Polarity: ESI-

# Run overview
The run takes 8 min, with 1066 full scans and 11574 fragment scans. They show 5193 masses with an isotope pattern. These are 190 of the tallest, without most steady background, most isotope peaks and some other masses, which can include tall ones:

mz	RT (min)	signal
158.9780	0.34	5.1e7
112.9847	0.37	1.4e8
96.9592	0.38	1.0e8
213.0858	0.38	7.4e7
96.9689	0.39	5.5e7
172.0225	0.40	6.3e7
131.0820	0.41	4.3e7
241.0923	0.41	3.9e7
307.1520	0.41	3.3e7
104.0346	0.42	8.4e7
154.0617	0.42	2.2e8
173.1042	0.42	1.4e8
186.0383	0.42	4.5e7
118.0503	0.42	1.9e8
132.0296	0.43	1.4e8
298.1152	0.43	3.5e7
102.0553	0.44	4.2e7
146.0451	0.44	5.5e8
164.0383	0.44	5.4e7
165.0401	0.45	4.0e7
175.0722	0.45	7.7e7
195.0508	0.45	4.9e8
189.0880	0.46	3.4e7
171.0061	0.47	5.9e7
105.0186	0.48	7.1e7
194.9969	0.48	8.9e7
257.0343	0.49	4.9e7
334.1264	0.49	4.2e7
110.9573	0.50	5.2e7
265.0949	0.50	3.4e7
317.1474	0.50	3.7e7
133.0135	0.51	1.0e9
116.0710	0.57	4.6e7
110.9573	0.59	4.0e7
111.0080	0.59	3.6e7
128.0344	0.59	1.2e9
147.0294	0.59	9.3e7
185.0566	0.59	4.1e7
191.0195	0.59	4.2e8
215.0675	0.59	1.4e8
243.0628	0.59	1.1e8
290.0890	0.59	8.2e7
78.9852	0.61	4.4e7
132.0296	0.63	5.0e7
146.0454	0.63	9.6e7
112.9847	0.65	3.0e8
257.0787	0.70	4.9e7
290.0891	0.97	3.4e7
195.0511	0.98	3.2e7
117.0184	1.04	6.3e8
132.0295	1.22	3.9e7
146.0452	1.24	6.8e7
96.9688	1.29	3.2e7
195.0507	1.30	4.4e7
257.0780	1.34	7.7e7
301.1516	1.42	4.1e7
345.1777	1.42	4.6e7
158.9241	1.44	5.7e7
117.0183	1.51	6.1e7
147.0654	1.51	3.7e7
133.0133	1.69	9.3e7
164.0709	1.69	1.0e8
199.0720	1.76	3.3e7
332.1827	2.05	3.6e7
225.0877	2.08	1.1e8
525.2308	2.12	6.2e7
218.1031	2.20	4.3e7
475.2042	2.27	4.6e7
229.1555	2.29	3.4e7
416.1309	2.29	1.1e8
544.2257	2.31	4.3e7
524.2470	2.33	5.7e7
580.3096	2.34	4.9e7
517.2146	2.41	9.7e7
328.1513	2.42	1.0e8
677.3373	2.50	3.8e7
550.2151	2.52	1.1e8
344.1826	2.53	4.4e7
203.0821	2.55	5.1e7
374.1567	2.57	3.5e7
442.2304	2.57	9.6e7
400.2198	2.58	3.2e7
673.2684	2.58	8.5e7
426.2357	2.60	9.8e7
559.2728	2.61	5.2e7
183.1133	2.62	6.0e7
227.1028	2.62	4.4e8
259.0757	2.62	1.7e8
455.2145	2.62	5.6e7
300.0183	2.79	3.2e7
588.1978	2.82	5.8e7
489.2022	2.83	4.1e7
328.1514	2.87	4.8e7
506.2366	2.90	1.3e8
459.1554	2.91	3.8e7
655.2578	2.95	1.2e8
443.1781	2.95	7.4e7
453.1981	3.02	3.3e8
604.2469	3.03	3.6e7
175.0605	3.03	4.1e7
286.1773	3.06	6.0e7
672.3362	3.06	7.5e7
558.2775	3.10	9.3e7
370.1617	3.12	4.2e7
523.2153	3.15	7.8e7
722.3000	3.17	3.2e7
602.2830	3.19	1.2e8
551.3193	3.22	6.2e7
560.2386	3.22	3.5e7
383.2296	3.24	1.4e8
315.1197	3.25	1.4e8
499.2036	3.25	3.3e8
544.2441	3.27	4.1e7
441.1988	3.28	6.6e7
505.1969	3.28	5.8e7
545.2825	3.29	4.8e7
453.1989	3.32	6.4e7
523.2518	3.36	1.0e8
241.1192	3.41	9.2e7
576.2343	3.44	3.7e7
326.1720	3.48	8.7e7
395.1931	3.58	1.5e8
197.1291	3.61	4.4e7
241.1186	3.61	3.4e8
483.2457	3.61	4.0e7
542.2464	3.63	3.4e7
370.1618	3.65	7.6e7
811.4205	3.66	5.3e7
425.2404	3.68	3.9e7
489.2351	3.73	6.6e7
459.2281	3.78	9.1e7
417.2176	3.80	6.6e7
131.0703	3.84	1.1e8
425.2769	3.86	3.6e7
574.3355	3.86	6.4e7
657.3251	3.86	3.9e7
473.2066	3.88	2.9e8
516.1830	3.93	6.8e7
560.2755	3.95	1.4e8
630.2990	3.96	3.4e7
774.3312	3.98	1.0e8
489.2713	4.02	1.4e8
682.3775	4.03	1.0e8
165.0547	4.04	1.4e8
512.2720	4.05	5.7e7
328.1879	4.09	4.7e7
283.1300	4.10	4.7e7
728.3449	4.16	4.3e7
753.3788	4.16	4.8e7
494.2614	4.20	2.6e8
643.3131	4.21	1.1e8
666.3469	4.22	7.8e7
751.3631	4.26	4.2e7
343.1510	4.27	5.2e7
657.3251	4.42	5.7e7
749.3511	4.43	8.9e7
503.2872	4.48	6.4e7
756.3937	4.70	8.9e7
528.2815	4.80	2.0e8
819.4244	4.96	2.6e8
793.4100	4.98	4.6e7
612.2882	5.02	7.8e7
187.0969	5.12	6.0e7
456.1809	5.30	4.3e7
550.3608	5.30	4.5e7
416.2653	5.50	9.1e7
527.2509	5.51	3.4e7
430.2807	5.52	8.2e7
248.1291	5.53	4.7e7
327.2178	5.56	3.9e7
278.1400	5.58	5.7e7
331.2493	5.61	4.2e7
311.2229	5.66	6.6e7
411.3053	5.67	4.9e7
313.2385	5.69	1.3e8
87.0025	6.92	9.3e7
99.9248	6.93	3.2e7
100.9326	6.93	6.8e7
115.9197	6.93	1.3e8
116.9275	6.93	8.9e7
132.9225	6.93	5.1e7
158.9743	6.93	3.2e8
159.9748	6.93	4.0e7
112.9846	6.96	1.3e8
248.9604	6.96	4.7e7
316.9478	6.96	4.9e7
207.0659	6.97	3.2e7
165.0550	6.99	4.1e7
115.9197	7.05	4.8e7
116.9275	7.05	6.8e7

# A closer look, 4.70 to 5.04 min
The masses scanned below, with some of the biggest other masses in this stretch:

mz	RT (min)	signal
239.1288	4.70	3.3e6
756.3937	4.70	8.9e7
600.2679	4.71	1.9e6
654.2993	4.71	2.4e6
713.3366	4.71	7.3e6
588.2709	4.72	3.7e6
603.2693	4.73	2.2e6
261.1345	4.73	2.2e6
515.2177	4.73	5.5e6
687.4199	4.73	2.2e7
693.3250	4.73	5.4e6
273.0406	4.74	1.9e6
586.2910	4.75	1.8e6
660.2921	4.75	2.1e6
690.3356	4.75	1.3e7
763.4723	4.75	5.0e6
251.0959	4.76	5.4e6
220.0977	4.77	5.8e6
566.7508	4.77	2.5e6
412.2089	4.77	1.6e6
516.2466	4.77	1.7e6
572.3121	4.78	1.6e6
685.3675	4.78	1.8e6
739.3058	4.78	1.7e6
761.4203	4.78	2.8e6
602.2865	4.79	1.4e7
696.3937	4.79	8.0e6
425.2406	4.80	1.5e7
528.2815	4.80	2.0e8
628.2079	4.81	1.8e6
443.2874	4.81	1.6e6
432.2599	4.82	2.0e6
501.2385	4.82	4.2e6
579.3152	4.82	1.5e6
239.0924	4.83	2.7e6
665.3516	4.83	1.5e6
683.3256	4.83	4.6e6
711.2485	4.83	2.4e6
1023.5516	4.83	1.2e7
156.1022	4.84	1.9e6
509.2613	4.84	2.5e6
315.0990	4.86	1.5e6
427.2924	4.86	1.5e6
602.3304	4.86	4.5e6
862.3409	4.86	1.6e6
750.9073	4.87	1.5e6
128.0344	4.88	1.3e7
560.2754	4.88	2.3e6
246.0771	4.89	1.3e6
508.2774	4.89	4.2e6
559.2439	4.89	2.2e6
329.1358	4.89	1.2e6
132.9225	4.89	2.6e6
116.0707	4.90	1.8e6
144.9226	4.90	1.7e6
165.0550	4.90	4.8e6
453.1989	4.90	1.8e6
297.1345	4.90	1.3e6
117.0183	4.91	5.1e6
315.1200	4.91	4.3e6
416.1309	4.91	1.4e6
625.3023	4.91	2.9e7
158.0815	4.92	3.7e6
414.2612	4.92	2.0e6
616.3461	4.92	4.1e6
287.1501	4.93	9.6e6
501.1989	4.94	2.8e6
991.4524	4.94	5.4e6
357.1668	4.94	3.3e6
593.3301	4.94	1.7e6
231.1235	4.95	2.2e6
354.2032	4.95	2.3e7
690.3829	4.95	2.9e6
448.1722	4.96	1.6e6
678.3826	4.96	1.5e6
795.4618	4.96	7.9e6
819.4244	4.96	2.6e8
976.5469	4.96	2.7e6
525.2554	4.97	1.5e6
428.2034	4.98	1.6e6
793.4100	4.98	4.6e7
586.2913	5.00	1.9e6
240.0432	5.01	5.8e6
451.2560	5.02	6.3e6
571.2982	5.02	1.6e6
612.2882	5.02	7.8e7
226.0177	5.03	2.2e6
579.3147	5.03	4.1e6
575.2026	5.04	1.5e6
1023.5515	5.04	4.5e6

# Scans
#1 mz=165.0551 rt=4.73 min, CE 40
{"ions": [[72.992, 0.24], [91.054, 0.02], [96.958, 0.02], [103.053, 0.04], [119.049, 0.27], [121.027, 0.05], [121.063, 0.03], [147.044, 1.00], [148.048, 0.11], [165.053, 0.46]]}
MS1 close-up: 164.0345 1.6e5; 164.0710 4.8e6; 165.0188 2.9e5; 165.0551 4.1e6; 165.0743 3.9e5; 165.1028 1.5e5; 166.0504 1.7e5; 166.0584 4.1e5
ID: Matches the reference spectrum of 3-phenyllactic acid. Formula C9H10O3, ion [M-H]-, structure O=C(O)C(O)Cc1ccccc1. Could also be Tropic acid (O=C(O)C(CO)c1ccccc1). Compound class: Phenylpropanoids and polyketides > Phenylpropanoic acids.
Annotated peaks:
m/z 72.992 C2HO3- (loss of C7H8)
m/z 91.054 C7H7- (loss of C2H2O3)
m/z 119.049 C8H7O- (loss of CH2O2)
m/z 147.044 C9H7O2- (loss of H2O)
m/z 165.053 C9H9O3- precursor

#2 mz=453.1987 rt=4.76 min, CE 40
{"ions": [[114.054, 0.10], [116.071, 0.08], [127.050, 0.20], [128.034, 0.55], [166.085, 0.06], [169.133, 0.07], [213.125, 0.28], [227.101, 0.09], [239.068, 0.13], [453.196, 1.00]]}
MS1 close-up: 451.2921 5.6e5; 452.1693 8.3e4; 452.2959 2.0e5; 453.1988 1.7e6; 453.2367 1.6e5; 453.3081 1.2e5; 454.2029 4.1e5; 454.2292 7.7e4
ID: Likely magnesium adduct ion: MgC18H36NO8Cl-. Estimated probability 0.52.

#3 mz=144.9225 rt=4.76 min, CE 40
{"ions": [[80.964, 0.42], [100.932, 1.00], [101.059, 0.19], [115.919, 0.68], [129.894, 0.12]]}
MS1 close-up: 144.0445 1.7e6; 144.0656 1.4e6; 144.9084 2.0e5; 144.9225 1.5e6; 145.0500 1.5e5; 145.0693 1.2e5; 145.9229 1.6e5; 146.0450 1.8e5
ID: Likely inorganic or metal-containing ion. Estimated probability 0.80.

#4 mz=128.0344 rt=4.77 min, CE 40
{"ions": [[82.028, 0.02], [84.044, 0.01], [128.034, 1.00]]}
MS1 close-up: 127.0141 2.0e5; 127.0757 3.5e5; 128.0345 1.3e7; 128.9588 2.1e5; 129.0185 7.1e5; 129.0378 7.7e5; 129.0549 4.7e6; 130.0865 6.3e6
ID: Composition C5H6NO3-; not identified further. Estimated probability 1.00. Class: Carboxylic acids and derivatives.
Annotated peaks:
m/z 82.028 C4H4NO- (loss of CH2O2)
m/z 84.044 C4H6NO- (loss of CO2)
m/z 128.034 C5H6NO3- precursor

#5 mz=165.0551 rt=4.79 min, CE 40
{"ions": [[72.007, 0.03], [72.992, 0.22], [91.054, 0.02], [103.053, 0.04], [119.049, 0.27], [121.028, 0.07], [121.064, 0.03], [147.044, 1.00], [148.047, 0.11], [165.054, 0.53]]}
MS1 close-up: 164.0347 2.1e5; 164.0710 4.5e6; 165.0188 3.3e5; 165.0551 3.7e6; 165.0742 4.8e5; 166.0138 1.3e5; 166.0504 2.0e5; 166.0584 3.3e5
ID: Level 2: 3-phenyllactic acid | C9H10O3 | [M-H]- | c1cccc(CC(O)C(=O)O)c1 The spectrum does not separate it from Tropic acid (O=C(O)C(CO)c1ccccc1). Class: Phenylpropanoids and polyketides / Phenylpropanoic acids.
Annotated peaks:
m/z 72.992 C2HO3- (loss of C7H8)
m/z 91.054 C7H7- (loss of C2H2O3)
m/z 103.053 C8H7- (loss of CH2O3)
m/z 119.049 C8H7O- (loss of CH2O2)
m/z 147.044 C9H7O2- (loss of H2O)
m/z 165.054 C9H9O3- precursor

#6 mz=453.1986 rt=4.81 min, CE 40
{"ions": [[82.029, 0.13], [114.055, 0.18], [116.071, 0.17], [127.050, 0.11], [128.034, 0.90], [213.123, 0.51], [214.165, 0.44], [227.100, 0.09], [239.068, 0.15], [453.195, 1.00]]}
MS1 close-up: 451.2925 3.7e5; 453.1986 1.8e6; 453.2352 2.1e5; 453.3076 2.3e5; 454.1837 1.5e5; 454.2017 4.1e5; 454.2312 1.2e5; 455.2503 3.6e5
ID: Likely magnesium adduct ion: MgC18H36NO8Cl-. Estimated probability 0.52.

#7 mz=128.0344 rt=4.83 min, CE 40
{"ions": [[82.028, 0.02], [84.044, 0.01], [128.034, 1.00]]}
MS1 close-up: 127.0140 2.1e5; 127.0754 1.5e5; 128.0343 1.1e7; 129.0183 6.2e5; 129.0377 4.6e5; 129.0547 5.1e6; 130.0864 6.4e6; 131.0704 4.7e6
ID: Composition C5H6NO3-; not identified further. Estimated probability 1.00. Class: Carboxylic acids and derivatives.
Annotated peaks:
m/z 82.028 C4H4NO- (loss of CH2O2)
m/z 84.044 C4H6NO- (loss of CO2)
m/z 128.034 C5H6NO3- precursor

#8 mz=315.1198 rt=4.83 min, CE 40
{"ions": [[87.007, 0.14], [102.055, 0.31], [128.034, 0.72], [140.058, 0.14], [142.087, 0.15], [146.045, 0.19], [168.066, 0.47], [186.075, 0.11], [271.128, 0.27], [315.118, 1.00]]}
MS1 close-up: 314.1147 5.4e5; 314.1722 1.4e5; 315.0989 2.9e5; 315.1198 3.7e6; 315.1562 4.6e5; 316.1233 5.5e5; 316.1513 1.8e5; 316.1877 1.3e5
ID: Composition C13H19N2O7-; not identified further. Estimated probability 1.00. Class: Carboxylic acids and derivatives.
Annotated peaks:
m/z 87.007 C3H3O3-
m/z 102.055 C4H8NO2-
m/z 128.034 C5H6NO3- (loss of C8H13NO4)
m/z 142.087 C7H12NO2- (loss of C6H7NO5)
m/z 146.045 C5H8NO4- (loss of C8H11NO3)
m/z 168.066 C8H10NO3- (loss of C5H9NO4)
m/z 186.075 C8H12NO4- (loss of C5H7NO3)
m/z 271.128 C12H19N2O5- (loss of CO2)
m/z 315.118 C13H19N2O7- precursor

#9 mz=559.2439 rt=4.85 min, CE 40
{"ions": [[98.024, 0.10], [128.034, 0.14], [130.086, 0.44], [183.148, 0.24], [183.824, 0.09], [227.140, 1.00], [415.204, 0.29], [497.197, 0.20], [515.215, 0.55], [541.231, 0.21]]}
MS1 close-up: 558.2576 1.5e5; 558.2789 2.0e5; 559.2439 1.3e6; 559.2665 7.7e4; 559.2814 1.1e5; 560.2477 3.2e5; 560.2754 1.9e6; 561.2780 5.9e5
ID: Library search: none. Ranked ion formulas (unconfirmed): C20H39N4O14- 0.25. Precursor loses H2O to 541.231. By mass alone: 98.024 C4H4NO2-.

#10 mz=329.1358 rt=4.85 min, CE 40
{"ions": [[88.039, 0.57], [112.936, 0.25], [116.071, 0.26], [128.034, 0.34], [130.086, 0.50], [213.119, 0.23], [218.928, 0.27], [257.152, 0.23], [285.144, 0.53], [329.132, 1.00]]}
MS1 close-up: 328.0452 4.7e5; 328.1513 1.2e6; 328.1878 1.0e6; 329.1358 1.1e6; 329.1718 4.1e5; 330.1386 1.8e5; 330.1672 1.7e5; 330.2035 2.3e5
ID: Best ion formula, uncertain: C14H21N2O7-. A better scan would help confirm this. Estimated probability 0.82.
Annotated peaks:
m/z 88.039 C3H6NO2-
m/z 116.071 C5H10NO2-
m/z 128.034 C5H6NO3-
m/z 130.086 C6H12NO2- (loss of C8H9NO5)
m/z 285.144 C13H21N2O5- (loss of CO2)
m/z 329.132 C14H21N2O7- precursor

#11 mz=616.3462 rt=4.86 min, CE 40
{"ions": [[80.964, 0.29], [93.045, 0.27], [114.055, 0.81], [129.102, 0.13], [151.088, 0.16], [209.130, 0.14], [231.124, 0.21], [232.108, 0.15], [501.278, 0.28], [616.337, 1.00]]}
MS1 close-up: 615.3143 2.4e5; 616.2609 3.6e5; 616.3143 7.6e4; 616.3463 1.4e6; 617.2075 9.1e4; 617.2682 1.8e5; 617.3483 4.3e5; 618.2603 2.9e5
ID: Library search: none. Formula: undetermined.

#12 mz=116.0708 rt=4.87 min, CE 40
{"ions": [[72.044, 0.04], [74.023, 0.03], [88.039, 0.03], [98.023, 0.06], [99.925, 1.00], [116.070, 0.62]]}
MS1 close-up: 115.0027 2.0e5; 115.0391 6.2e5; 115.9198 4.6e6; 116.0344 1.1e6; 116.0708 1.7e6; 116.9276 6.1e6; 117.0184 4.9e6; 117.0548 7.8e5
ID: Likely formula C5H11NO2 ([M-H]-, ion C5H10NO2-). The spectrum may be mixed.

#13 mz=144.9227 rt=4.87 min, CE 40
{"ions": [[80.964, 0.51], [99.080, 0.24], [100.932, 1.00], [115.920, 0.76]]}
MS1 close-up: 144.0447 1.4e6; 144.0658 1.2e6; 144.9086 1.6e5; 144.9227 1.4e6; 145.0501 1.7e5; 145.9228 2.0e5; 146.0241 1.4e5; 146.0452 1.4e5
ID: Likely inorganic or metal-containing ion. Estimated probability 0.80.

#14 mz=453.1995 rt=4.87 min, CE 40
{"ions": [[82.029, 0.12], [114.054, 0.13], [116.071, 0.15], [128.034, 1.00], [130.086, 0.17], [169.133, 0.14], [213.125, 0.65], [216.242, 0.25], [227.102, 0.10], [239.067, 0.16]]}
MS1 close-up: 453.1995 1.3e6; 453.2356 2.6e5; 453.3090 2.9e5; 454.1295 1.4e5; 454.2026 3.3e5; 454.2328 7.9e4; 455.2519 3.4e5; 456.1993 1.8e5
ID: Likely magnesium adduct ion: MgC18H36NO8Cl-. Estimated probability 0.52.

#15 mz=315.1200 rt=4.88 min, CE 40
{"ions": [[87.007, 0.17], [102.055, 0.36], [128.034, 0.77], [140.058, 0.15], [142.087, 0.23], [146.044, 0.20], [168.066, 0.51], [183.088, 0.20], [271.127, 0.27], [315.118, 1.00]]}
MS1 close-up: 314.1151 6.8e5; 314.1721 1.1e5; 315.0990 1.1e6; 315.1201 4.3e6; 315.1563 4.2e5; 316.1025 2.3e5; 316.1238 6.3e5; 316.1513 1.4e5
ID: Composition C13H19N2O7-; not identified further. Estimated probability 1.00. Class: Carboxylic acids and derivatives.
Annotated peaks:
m/z 87.007 C3H3O3-
m/z 102.055 C4H8NO2-
m/z 128.034 C5H6NO3- (loss of C8H13NO4)
m/z 142.087 C7H12NO2- (loss of C6H7NO5)
m/z 146.044 C5H8NO4- (loss of C8H11NO3)
m/z 168.066 C8H10NO3- (loss of C5H9NO4)
m/z 271.127 C12H19N2O5- (loss of CO2)
m/z 315.118 C13H19N2O7- precursor

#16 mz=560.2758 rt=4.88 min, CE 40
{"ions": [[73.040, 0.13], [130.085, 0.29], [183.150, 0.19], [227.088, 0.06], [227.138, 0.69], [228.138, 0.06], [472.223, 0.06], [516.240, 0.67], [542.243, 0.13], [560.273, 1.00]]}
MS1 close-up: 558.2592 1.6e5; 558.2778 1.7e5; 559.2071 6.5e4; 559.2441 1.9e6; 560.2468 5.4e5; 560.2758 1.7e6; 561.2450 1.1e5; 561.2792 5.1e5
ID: Best ion formula, uncertain: C24H42N5O8S-. Estimated probability 0.73.
Annotated peaks:
m/z 73.040 C2H5N2O-
m/z 130.085 C6H12NO2-
m/z 183.150 C10H19N2O-
m/z 227.138 C11H19N2O3-
m/z 472.223 C20H34N5O6S- (loss of C4H8O2)
m/z 560.273 C24H42N5O8S- precursor

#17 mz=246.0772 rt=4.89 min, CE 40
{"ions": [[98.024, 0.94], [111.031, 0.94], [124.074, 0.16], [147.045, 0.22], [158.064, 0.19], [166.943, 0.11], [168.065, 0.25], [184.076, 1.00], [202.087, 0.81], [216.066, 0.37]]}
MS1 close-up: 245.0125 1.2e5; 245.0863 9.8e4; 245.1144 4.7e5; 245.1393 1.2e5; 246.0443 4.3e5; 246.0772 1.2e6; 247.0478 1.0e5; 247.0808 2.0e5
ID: Likely formula C13H13NO4 ([M-H]-, ion C13H12NO4-). Estimated probability 0.87.
Candidates for C13H13NO4 [M-H]-, with the chance of each:
2-(2,5-dihydroxypyrrol-1-yl)-3-phenylpropanoic acid, O=C(O)C(Cc1ccccc1)n1c(O)ccc1O, p=0.09
C=C1C(=O)NC(Cc2ccccc2)(C(=O)O)C1O, p=0.03
none of these, p=0.88
Annotated peaks:
m/z 98.024 C4H4NO2- (loss of C9H8O2)
m/z 147.045 C9H7O2- (loss of C4H5NO2)
m/z 184.076 C12H10NO- (loss of CH2O3)
m/z 202.087 C12H12NO2- (loss of CO2)
m/z 216.066 C12H10NO3- (loss of CH2O)

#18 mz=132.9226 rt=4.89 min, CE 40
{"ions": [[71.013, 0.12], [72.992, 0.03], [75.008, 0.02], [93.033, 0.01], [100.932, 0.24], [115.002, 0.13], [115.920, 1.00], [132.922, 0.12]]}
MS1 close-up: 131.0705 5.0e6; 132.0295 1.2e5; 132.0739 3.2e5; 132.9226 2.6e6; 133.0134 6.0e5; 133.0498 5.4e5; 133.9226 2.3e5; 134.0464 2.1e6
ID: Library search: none. Formula: undetermined.

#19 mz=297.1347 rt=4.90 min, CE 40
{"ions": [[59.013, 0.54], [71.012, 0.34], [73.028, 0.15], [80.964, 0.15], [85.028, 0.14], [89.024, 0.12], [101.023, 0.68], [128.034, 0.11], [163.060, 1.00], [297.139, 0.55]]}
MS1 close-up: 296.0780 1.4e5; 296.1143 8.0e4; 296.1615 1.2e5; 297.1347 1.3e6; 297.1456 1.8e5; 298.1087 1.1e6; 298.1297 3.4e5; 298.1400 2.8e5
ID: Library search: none. Ranked ion formulas (unconfirmed): C16H17N4O2- 0.65. If right, neutral C16H18N4O2, [M-H]-. If C16H17N4O2-: fragment formulas: 163.060 C7H7N4O-, 85.028 C4H5O2-, 73.028 C3H5O2-, 71.012 C3H3O2-, 59.013 C2H3O2-.

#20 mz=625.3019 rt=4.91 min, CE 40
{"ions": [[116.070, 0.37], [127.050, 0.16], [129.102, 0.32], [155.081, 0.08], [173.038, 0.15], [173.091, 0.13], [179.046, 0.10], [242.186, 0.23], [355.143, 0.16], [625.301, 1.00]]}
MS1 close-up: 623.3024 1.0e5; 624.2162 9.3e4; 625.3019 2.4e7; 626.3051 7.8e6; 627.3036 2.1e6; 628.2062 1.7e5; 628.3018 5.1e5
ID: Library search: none. Formula: undetermined. By mass alone: 116.070 C5H10NO2-.

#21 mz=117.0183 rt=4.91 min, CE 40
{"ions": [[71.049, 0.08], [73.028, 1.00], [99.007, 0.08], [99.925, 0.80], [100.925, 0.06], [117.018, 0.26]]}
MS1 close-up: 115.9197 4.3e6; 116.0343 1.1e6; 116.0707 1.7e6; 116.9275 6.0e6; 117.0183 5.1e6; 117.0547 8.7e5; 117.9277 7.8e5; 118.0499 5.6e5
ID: [M-H]- of C4H6O4; best candidate, uncertain: Succinic acid, O=C(O)CCC(=O)O. Estimated probability 0.65. The spectrum may be mixed.
Candidates for C4H6O4 [M-H]-, with the chance of each:
Succinic acid, O=C(O)CCC(=O)O, p=0.65
none of these, p=0.35
Annotated peaks:
m/z 73.028 C3H5O2- (loss of CO2)
m/z 99.007 C4H3O3- (loss of H2O)
m/z 117.018 C4H5O4- precursor

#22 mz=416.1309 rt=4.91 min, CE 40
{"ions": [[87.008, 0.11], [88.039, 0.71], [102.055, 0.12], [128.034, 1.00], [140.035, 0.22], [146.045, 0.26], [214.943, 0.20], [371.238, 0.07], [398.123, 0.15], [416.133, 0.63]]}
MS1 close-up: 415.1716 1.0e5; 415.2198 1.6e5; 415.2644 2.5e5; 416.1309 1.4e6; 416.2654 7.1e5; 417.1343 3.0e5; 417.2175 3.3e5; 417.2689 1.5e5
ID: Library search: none. Formula: undetermined. By mass alone: 128.034 C5H6NO3-, 102.055 C4H8NO2-, 88.039 C3H6NO2-, 87.008 C3H3O3-.

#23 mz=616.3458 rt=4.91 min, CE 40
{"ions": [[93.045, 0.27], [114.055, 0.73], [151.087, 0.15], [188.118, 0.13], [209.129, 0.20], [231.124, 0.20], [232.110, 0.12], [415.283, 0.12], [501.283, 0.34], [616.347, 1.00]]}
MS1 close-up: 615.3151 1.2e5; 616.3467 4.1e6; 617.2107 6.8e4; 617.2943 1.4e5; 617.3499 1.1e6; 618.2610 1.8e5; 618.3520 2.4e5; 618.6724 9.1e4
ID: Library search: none. Formula: undetermined. By mass alone: 114.055 C5H8NO2-.

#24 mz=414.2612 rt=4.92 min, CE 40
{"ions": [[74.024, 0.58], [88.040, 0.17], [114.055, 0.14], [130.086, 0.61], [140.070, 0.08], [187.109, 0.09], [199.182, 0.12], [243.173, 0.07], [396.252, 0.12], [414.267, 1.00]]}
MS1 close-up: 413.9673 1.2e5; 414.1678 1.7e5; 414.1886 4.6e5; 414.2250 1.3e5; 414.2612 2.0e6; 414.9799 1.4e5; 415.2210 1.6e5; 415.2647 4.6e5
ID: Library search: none. Ranked ion formulas (unconfirmed): C20H36N3O6- 0.34. By mass alone: 114.055 C5H8NO2-, 88.040 C3H6NO2-, 74.024 C2H4NO2-. Possible markers: 74.024 (glycinate).

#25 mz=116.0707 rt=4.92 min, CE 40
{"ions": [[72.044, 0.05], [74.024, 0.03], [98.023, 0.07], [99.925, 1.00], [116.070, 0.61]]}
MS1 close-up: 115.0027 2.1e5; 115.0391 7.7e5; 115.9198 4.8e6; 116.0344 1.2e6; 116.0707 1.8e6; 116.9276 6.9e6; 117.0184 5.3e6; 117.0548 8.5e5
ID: Likely formula C5H11NO2 ([M-H]-, ion C5H10NO2-). The spectrum may be mixed.

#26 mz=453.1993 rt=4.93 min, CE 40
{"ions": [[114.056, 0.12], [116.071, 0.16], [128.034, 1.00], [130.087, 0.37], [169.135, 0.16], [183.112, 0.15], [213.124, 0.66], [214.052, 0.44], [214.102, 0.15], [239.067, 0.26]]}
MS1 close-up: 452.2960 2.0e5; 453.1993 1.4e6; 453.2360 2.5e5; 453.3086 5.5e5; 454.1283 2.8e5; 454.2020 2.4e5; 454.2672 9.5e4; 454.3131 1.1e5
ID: Likely magnesium adduct ion: MgC18H36NO8Cl-. Estimated probability 0.52.

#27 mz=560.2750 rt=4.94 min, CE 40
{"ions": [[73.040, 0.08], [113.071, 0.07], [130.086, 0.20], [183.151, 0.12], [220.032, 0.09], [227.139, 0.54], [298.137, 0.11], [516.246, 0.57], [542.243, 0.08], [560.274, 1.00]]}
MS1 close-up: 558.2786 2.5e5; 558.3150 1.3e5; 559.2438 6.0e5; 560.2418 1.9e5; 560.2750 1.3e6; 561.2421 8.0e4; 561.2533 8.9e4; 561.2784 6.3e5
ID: Best ion formula, uncertain: C24H42N5O8S-. Estimated probability 0.73.
Annotated peaks:
m/z 73.040 C2H5N2O-
m/z 113.071 C5H9N2O-
m/z 130.086 C6H12NO2-
m/z 227.139 C11H19N2O3-
m/z 516.246 C22H38N5O7S- (loss of C2H4O)
m/z 560.274 C24H42N5O8S- precursor

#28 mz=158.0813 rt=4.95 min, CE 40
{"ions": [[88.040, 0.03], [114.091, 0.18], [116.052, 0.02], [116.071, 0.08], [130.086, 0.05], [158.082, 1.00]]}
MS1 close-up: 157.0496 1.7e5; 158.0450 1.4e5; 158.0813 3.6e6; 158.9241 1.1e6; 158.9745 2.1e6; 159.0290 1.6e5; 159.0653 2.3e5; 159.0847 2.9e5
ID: Composition C7H12NO3-; not identified further. Estimated probability 1.00.
Annotated peaks:
m/z 88.040 C3H6NO2- (loss of C4H6O)
m/z 114.091 C6H12NO- (loss of CO2)
m/z 116.071 C5H10NO2- (loss of C2H2O)
m/z 130.086 C6H12NO2- (loss of CO)
m/z 158.082 C7H12NO3- precursor

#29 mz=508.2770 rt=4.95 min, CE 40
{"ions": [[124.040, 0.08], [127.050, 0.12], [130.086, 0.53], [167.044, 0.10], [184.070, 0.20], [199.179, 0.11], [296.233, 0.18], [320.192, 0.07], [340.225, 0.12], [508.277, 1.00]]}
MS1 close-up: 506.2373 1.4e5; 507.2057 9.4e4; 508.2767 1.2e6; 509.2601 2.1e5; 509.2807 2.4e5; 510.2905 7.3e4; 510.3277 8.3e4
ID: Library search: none. Formula: undetermined. By mass alone: 124.040 C6H6NO2-.

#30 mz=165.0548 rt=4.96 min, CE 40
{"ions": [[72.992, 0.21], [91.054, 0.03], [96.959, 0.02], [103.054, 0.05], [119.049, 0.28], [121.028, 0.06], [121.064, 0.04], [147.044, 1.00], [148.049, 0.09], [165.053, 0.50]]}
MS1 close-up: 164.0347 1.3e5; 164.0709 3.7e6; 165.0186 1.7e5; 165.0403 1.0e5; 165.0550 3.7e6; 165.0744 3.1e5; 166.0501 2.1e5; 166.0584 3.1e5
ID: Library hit: 3-phenyllactic acid; C9H10O3; [M-H]-; O=C(O)C(O)Cc1ccccc1. Could also be Tropic acid (O=C(O)C(CO)c1ccccc1). Belongs to Phenylpropanoids and polyketides > Phenylpropanoic acids.
Annotated peaks:
m/z 72.992 C2HO3- (loss of C7H8)
m/z 91.054 C7H7- (loss of C2H2O3)
m/z 103.054 C8H7- (loss of CH2O3)
m/z 119.049 C8H7O- (loss of CH2O2)
m/z 147.044 C9H7O2- (loss of H2O)
m/z 165.053 C9H9O3- precursor

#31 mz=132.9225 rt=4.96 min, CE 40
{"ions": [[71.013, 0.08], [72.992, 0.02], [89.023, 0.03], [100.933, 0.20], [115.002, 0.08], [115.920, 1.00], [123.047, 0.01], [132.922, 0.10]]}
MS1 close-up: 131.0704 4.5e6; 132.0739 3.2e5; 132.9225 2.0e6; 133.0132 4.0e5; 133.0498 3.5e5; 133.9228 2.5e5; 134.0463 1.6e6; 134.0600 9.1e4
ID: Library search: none. Formula: undetermined.

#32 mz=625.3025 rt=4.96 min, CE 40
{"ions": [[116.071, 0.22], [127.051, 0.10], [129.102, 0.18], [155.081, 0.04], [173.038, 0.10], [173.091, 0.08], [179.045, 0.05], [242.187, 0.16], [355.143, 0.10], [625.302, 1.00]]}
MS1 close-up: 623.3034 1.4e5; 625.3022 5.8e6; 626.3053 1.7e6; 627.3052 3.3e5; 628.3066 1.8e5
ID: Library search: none. Formula: undetermined. By mass alone: 116.071 C5H10NO2-.

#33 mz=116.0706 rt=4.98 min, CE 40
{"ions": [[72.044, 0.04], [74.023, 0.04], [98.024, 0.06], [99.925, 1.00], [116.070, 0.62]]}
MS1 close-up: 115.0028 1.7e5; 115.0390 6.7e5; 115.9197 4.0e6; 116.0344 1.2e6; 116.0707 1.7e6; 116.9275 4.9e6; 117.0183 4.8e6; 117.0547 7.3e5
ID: Likely formula C5H11NO2 ([M-H]-, ion C5H10NO2-). The spectrum may be mixed.

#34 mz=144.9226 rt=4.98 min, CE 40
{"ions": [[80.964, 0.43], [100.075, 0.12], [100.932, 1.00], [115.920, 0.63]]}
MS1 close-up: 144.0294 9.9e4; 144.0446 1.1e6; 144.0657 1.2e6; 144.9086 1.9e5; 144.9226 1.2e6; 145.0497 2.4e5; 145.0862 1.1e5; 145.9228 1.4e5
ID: Likely inorganic or metal-containing ion. Estimated probability 0.80.

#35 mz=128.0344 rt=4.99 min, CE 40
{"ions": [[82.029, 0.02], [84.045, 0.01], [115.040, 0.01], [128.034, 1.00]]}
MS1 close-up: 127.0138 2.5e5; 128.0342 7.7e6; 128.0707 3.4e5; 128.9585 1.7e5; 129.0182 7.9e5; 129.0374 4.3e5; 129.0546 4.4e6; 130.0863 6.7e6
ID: Composition C5H6NO3-; not identified further. Estimated probability 1.00.
Annotated peaks:
m/z 82.029 C4H4NO- (loss of CH2O2)
m/z 84.045 C4H6NO- (loss of CO2)
m/z 128.034 C5H6NO3- precursor

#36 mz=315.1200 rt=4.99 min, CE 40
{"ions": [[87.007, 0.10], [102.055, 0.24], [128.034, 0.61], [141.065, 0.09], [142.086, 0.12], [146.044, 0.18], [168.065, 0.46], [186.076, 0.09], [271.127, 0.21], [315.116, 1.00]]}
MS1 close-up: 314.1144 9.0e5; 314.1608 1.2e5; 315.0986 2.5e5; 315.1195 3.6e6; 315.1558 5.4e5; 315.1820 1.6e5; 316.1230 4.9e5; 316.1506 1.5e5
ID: Composition C13H19N2O7-; not identified further. Estimated probability 1.00. Class: Carboxylic acids and derivatives.
Annotated peaks:
m/z 87.007 C3H3O3-
m/z 102.055 C4H8NO2-
m/z 128.034 C5H6NO3- (loss of C8H13NO4)
m/z 141.065 C6H9N2O2- (loss of C7H10O5)
m/z 142.086 C7H12NO2- (loss of C6H7NO5)
m/z 146.044 C5H8NO4- (loss of C8H11NO3)
m/z 168.065 C8H10NO3- (loss of C5H9NO4)
m/z 186.076 C8H12NO4- (loss of C5H7NO3)
m/z 271.127 C12H19N2O5- (loss of CO2)
m/z 315.116 C13H19N2O7- precursor

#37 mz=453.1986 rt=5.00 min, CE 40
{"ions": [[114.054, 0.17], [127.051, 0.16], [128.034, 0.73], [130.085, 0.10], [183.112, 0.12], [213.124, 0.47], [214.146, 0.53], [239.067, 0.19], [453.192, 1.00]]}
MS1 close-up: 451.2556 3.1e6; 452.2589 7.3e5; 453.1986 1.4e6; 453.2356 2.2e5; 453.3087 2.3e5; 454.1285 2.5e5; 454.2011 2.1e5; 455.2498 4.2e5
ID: Likely magnesium adduct ion: MgC18H36NO8Cl-. Estimated probability 0.52.

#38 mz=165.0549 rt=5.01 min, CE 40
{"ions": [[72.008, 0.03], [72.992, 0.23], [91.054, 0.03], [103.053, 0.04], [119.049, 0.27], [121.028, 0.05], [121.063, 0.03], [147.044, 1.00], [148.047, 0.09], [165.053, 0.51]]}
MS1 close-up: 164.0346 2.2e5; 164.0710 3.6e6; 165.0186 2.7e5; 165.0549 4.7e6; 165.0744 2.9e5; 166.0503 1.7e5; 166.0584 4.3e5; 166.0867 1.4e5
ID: [M-H]-, C9H10O3, O=C(O)C(O)Cc1ccccc1, 3-phenyllactic acid [level 2] Alternative with the same formula: Tropic acid (O=C(O)C(CO)c1ccccc1).
Annotated peaks:
m/z 72.992 C2HO3- (loss of C7H8)
m/z 91.054 C7H7- (loss of C2H2O3)
m/z 103.053 C8H7- (loss of CH2O3)
m/z 119.049 C8H7O- (loss of CH2O2)
m/z 147.044 C9H7O2- (loss of H2O)
m/z 165.053 C9H9O3- precursor

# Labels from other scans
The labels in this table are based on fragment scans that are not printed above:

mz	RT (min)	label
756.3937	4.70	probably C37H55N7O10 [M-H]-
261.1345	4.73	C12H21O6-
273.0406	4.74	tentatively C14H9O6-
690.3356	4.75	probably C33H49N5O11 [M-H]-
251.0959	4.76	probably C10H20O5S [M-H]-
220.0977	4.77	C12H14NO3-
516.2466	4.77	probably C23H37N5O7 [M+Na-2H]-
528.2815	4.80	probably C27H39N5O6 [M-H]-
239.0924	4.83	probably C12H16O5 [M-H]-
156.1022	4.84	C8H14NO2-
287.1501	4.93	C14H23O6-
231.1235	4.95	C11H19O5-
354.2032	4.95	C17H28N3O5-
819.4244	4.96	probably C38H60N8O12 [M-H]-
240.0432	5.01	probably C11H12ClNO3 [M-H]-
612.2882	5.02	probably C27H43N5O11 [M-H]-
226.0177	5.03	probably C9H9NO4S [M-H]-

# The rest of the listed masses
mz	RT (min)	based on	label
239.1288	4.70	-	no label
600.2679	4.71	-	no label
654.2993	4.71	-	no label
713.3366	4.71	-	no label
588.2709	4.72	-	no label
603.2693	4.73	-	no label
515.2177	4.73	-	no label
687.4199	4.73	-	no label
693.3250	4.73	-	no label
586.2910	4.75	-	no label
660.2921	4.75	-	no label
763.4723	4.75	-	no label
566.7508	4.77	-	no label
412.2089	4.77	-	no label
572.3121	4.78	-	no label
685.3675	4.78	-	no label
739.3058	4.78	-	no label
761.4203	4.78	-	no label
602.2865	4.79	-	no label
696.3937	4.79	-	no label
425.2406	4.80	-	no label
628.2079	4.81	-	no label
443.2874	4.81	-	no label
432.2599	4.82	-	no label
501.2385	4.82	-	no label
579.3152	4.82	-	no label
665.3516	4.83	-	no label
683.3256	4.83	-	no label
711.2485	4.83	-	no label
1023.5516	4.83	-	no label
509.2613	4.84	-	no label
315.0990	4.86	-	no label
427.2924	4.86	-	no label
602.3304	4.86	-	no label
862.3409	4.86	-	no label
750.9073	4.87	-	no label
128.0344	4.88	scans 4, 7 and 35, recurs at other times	C5H6NO3- (perhaps background, or a peak's tail)
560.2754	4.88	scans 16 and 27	tentatively C24H42N5O8S-
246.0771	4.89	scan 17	probably C13H13NO4 [M-H]-
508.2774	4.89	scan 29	no label
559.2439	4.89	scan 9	no label
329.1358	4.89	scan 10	tentatively C14H21N2O7-
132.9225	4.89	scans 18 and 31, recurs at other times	no label (perhaps background, or a peak's tail)
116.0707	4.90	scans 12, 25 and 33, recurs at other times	probably C5H11NO2 [M-H]- (the spectrum may be mixed) (perhaps background, or a peak's tail)
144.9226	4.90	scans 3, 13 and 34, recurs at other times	probably an inorganic or metal-containing ion (perhaps background, or a peak's tail)
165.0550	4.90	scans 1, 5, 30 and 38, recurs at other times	putatively 3-phenyllactic acid or an isomer, C9H10O3 [M-H]- (perhaps background, or a peak's tail)
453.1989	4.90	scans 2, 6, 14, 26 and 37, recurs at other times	probably a magnesium adduct ion (perhaps background, or a peak's tail)
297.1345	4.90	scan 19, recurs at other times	no label (perhaps background, or a peak's tail)
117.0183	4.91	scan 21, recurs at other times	tentatively Succinic acid, C4H6O4 [M-H]- (the spectrum may be mixed) (perhaps background, or a peak's tail)
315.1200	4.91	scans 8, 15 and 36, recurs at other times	C13H19N2O7- (perhaps background, or a peak's tail)
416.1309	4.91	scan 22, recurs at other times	no label (perhaps background, or a peak's tail)
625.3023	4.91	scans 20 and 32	no label
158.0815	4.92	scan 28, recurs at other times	C7H12NO3- (perhaps background, or a peak's tail)
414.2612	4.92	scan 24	no label
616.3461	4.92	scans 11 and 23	no label
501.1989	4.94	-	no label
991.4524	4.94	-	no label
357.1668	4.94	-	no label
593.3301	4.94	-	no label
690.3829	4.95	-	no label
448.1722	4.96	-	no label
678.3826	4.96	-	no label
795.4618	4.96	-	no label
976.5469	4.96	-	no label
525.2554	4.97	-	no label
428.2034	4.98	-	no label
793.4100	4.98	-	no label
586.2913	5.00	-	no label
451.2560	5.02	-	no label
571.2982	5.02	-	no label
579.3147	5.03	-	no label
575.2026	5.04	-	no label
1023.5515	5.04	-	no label